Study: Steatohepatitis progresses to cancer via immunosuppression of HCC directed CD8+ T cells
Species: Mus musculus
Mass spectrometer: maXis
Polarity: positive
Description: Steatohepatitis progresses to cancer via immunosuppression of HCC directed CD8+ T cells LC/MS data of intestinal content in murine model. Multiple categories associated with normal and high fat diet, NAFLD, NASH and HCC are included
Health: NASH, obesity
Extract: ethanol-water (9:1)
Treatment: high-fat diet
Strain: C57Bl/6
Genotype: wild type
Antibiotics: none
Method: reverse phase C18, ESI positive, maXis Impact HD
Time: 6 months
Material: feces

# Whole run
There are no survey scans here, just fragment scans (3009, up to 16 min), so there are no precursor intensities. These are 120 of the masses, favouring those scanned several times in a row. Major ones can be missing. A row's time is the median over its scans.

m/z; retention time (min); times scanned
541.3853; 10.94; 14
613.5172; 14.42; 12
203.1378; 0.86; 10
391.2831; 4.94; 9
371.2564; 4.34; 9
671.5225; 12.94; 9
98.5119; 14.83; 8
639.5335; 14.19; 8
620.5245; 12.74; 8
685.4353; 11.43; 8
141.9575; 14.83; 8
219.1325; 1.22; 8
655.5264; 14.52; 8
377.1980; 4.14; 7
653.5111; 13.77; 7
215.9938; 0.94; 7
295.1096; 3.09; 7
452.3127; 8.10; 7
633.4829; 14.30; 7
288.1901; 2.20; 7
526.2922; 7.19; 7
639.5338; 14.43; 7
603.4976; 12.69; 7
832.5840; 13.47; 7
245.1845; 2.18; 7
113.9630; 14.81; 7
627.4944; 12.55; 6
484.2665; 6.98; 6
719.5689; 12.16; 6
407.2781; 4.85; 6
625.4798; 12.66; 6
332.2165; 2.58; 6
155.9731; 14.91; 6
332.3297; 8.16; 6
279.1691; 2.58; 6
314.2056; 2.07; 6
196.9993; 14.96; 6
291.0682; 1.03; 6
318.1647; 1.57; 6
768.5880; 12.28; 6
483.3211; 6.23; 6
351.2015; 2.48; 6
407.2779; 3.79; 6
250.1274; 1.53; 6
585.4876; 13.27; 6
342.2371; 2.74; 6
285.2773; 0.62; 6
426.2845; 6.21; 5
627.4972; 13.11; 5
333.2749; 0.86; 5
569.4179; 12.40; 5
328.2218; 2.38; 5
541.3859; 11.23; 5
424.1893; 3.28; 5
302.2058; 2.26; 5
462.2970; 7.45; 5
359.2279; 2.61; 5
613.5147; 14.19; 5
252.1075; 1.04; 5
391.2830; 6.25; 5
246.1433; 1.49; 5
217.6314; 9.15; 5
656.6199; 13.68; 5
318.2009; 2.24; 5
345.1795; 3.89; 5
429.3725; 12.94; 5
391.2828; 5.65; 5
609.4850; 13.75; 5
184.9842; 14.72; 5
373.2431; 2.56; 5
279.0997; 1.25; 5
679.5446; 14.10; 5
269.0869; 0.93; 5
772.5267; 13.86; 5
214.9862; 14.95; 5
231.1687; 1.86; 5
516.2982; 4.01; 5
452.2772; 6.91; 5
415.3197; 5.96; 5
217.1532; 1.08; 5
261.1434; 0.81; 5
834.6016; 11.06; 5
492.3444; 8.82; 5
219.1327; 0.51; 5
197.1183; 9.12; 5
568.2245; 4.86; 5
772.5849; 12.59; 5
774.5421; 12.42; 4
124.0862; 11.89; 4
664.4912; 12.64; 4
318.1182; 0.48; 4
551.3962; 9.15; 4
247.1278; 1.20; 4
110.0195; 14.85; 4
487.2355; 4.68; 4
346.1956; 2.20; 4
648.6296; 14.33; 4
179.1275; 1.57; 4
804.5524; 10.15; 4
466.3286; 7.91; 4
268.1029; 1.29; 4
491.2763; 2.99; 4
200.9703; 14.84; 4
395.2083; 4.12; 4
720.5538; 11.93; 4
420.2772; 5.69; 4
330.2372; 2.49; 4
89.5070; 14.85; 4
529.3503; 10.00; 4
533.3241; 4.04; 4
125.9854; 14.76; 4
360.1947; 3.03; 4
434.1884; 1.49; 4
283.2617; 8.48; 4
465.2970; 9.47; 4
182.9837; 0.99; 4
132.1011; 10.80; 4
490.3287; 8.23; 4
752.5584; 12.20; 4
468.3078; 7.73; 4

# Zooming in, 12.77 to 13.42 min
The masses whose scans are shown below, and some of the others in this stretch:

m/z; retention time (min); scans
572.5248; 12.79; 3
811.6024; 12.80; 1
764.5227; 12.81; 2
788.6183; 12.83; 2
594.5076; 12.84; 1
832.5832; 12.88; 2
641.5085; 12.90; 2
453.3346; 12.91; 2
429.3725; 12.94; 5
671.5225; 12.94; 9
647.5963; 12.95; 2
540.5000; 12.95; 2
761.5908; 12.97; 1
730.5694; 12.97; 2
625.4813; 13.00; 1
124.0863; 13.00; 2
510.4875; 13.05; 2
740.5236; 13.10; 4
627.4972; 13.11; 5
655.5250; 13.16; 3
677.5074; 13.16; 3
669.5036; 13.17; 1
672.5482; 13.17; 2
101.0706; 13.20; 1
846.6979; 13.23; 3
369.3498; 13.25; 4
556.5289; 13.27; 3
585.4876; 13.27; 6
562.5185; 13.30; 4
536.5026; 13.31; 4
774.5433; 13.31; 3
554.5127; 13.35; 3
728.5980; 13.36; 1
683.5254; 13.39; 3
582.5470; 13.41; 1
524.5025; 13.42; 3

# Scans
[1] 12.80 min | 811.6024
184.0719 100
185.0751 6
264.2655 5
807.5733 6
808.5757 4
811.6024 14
Probably PC 38:4, C46H84NO8P, as [M+H]+. What was isolated is the M+1 isotope of that ion. Estimated probability 0.88.

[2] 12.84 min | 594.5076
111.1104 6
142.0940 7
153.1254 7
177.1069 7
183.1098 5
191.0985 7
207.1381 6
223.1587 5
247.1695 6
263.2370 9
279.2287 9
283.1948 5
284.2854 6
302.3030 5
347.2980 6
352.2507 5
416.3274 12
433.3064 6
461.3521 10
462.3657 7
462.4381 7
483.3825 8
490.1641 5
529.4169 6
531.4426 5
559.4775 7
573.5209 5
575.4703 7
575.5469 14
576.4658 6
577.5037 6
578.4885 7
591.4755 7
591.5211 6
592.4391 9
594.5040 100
Tentative composition C34H69NNaO5+. Another ion of the same compound would help confirm this.

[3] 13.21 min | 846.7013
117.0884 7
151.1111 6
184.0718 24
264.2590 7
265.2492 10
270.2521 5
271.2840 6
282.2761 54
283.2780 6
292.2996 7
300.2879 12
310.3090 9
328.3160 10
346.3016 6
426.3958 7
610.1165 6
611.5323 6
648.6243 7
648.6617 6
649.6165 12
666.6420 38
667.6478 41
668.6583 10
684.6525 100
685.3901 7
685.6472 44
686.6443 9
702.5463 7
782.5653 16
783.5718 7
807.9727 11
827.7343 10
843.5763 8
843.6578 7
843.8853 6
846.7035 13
The ion is C48H96NO10+. Estimated probability 0.98.
Fragment ions: 151.1111 = C10H15O+; 282.2761 = C18H36NO+; 292.2996 = C20H38N+; 300.2879 = C18H38NO2+; 310.3090 = C20H40NO+; 648.6243 = C42H82NO3+; 648.6617 = C43H86NO2+; 649.6165 = C45H79NO+•; 685.6472 = C46H85O3+; 686.6443 = C45H84NO3+; 702.5463 = C39H76NO9+; 846.7035 = precursor

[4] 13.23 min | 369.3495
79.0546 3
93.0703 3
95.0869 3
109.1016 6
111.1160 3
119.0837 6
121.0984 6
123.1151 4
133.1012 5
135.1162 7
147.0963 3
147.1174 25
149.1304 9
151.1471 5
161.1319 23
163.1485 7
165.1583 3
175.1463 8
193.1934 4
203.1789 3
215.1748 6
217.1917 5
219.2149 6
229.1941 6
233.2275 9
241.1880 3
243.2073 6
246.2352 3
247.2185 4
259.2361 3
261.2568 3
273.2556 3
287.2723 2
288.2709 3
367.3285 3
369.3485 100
The ion is C27H45+. This scan alone may not settle the call.

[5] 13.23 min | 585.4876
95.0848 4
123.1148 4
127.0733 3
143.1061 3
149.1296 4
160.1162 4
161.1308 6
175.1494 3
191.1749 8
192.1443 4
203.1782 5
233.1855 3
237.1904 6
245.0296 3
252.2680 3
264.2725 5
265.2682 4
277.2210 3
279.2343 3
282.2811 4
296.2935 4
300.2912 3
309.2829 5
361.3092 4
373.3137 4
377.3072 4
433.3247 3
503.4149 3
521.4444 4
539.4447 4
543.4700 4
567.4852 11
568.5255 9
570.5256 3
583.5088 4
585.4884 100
Tentative composition C38H65O4+.

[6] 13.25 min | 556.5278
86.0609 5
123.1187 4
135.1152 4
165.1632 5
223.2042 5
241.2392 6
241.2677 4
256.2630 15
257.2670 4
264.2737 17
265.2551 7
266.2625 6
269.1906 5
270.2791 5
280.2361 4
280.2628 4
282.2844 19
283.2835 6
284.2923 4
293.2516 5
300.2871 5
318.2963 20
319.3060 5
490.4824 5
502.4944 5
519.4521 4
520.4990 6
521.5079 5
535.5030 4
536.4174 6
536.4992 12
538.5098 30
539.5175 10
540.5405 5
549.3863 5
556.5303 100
The ion is C34H70NO4+.

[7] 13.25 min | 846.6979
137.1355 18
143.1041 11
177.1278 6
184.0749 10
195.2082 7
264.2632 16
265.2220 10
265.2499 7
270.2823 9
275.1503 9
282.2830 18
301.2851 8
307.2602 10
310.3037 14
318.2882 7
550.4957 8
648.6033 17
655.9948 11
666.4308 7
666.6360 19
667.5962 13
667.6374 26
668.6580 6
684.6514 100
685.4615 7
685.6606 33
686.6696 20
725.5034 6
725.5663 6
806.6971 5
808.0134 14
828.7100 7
Probably HexCer 42:0;O4, C48H95NO10, as [M+H]+. Estimated probability 0.75.
Fragment ions: 184.0749 = C12H10NO+; 265.2499 = C18H33O+; 307.2602 = C20H35O2+; 666.6360 = C42H84NO4+; 667.5962 = C45H79O3+; 667.6374 = C46H83O2+; 684.6514 = C42H86NO5+

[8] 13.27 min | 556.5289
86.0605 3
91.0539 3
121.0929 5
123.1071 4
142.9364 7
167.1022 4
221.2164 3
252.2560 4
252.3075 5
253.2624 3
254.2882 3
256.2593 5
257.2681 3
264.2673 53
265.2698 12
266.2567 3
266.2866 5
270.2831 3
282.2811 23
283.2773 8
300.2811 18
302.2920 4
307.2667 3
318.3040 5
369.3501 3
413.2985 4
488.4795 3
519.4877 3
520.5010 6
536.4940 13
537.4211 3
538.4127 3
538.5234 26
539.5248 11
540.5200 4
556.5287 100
A weak lead: Cer 34:0;O3, C34H69NO4, [M+H]+.

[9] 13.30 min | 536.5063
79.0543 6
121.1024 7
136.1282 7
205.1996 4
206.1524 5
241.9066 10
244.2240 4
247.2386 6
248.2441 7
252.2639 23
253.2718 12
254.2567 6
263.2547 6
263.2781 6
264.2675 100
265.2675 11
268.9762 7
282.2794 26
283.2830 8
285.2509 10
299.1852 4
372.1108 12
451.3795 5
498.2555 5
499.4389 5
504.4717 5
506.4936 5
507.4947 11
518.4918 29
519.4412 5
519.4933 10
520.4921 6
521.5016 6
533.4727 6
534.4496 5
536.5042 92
A weak lead: Cer 34:2;O2, C34H65NO3, [M+H]+. This scan alone may not settle the call. Estimated probability 0.69.
Fragment ions: 79.0543 = C6H7+; 206.1524 = C13H20NO+; 244.2240 = C14H30NO2+; 264.2675 = C18H34N+; 282.2794 = C18H36NO+; 504.4717 = C33H62NO2+ (CH4O lost); 506.4936 = C33H64NO2+ (CH2O lost); 518.4918 = C34H64NO2+ (H2O lost); 536.5042 = precursor

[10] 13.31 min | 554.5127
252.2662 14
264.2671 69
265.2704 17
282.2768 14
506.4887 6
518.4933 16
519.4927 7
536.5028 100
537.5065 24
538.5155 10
Level 3: C34H67NO4 | [M+H]+ | Cer 34:1;O3 or isomer. Class: ceramide.
Fragment ions: 252.2662 = C17H34N+; 282.2768 = C18H36NO+; 506.4887 = C33H64NO2+ (CH4O2 lost); 518.4933 = C34H64NO2+ (2 H2O lost); 536.5028 = C34H66NO3+ (H2O lost)

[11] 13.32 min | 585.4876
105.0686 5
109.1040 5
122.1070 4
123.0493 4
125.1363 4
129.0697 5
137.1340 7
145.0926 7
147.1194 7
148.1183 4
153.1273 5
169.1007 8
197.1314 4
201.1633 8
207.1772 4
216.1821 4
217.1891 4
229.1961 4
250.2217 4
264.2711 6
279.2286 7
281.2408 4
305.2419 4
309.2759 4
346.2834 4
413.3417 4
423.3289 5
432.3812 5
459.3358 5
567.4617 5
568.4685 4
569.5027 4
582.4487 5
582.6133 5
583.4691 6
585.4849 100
Tentative composition C38H65O4+.

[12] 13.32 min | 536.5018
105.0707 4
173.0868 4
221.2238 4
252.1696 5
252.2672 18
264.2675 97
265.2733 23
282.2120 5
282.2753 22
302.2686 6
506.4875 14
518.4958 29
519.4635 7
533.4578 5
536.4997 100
Appears at about the same time as scan 10, and the two masses fit one molecule, C34H67NO4, as [M+H]+ there and [M+H-H2O]+ here. From this scan alone: Lipid: Cer 18:1;O2/16:1 (C34H65NO3, [M+H]+).
Fragment ions: 221.2238 = C16H29+; 252.2672 = C17H34N+; 264.2675 = C18H34N+; 302.2686 = C17H36NO3+; 506.4875 = C33H64NO2+ (CH2O lost); 536.4997 = precursor

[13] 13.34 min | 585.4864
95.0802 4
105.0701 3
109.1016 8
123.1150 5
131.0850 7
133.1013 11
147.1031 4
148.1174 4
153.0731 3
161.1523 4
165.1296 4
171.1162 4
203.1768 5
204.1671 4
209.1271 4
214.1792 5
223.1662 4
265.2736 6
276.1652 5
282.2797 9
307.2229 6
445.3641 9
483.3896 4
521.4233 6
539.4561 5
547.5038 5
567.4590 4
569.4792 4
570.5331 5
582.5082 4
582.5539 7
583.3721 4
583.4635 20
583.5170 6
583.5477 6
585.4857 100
Tentative composition C38H65O4+.

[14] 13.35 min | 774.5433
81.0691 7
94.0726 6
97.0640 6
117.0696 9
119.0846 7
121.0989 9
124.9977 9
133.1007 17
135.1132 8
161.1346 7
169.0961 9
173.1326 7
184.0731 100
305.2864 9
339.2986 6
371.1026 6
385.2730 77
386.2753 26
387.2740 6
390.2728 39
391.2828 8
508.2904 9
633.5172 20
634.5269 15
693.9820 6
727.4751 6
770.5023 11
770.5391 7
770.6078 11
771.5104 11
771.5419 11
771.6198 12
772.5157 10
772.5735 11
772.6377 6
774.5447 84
The ion is C45H77NO7P+. Estimated probability 1.00. Class: Glycerophospholipids.
Fragment ions: 81.0691 = C6H9+; 97.0640 = C6H9O+; 117.0696 = C9H9+; 119.0846 = C9H11+; 133.1007 = C10H13+; 173.1326 = C13H17+; 184.0731 = C5H15NO4P+; 385.2730 = C25H37O3+; 390.2728 = C20H41NO4P+; 391.2828 = C24H39O4+; 634.5269 = C39H73NO3P+; 774.5447 = precursor

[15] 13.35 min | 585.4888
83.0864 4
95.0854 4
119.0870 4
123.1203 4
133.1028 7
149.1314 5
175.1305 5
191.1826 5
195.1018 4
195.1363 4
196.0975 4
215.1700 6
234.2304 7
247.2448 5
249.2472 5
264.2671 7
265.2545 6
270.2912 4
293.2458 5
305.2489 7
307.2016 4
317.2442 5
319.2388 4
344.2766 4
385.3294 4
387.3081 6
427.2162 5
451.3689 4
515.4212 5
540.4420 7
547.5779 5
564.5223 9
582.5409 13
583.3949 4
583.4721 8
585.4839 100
Tentative composition C38H65O4+. This scan alone may not settle the call.

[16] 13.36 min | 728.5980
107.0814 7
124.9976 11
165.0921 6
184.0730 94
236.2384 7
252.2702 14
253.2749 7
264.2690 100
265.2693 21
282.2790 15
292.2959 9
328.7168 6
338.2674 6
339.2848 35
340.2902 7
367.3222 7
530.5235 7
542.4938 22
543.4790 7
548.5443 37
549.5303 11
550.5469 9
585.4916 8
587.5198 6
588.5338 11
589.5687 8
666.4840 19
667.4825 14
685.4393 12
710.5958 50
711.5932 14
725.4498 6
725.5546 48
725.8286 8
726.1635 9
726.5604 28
HexCer 18:1;O2/18:0, C42H81NO8, [M+H]+; hexosylceramide by its class-specific fragments.
Fragment ions: 264.2690 = C18H34N+; 282.2790 = C18H36NO+; 338.2674 = C20H36NO3+; 530.5235 = C36H68NO+; 587.5198 = C35H71O6+

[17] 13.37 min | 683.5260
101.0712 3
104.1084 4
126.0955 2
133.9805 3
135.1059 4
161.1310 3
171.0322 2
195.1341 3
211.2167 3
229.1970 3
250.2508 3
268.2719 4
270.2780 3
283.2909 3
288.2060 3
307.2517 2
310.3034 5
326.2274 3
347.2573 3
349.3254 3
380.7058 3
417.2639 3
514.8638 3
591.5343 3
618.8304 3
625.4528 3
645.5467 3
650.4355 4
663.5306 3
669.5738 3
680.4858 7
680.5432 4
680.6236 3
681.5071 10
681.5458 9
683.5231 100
Tentative composition C43H71O6+. This scan alone may not settle the call.

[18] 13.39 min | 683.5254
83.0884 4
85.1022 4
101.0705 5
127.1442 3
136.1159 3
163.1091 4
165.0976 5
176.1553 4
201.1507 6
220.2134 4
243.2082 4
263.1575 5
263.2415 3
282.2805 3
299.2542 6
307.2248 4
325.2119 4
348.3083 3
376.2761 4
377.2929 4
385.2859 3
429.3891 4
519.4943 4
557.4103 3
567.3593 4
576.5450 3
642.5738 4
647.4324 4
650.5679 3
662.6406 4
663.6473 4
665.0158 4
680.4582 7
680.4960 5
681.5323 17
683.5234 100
Tentative composition C43H71O6+. This scan alone may not settle the call.

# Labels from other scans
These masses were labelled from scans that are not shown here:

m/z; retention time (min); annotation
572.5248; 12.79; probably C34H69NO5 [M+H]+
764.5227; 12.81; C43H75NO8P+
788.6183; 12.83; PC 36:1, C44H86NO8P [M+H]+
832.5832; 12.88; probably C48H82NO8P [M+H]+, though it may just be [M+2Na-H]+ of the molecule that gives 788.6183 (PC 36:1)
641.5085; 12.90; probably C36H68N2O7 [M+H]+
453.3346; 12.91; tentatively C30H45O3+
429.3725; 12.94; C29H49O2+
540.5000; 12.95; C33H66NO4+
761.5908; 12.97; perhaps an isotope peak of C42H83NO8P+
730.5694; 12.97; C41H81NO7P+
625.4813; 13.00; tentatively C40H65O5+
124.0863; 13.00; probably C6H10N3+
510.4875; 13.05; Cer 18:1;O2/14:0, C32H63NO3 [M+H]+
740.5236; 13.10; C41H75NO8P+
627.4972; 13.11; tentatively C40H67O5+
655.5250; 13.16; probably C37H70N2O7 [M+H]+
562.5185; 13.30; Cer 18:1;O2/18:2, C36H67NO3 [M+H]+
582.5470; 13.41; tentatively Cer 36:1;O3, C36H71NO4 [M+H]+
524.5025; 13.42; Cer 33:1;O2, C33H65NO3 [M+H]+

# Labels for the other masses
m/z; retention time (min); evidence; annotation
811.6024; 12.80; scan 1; perhaps an isotope peak of C46H85NO8P+
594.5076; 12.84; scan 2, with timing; probably [M+Na]+ of the molecule that gives 572.5248 (C34H69NO5)
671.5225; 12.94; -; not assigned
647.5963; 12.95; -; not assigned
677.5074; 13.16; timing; probably [M+Na]+ of the molecule that gives 655.5250 (C37H70N2O7)
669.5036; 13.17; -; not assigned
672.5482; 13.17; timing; probably [M+NH4]+ of the molecule that gives 655.5250 (C37H70N2O7)
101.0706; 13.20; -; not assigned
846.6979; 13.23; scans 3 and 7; likely HexCer 42:0;O4, C48H95NO10 [M+H]+
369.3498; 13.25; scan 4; probably C27H45+
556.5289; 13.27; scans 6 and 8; tentatively Cer 34:0;O3, C34H69NO4 [M+H]+
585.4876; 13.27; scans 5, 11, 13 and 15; tentatively C38H65O4+
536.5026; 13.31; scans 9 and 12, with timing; Cer 18:1;O2/16:1, C34H65NO3 [M+H]+, though it may just be [M+H-H2O]+ of the molecule that gives 554.5127 (tentatively Cer 34:1;O3 or an isomer)
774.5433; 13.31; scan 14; C45H77NO7P+
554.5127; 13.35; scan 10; tentatively Cer 34:1;O3 or an isomer, C34H67NO4 [M+H]+
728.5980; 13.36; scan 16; HexCer 18:1;O2/18:0, C42H81NO8 [M+H]+
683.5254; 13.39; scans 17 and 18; tentatively C43H71O6+

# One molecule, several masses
- At 12.79 min, 2 masses probably come from one molecule, C34H69NO5: 572.5248 [M+H]+ and 594.5076 [M+Na]+.
- At 13.16 min, 3 masses probably come from one molecule, C37H70N2O7: 655.5250 [M+H]+, 677.5074 [M+Na]+ and 672.5482 [M+NH4]+.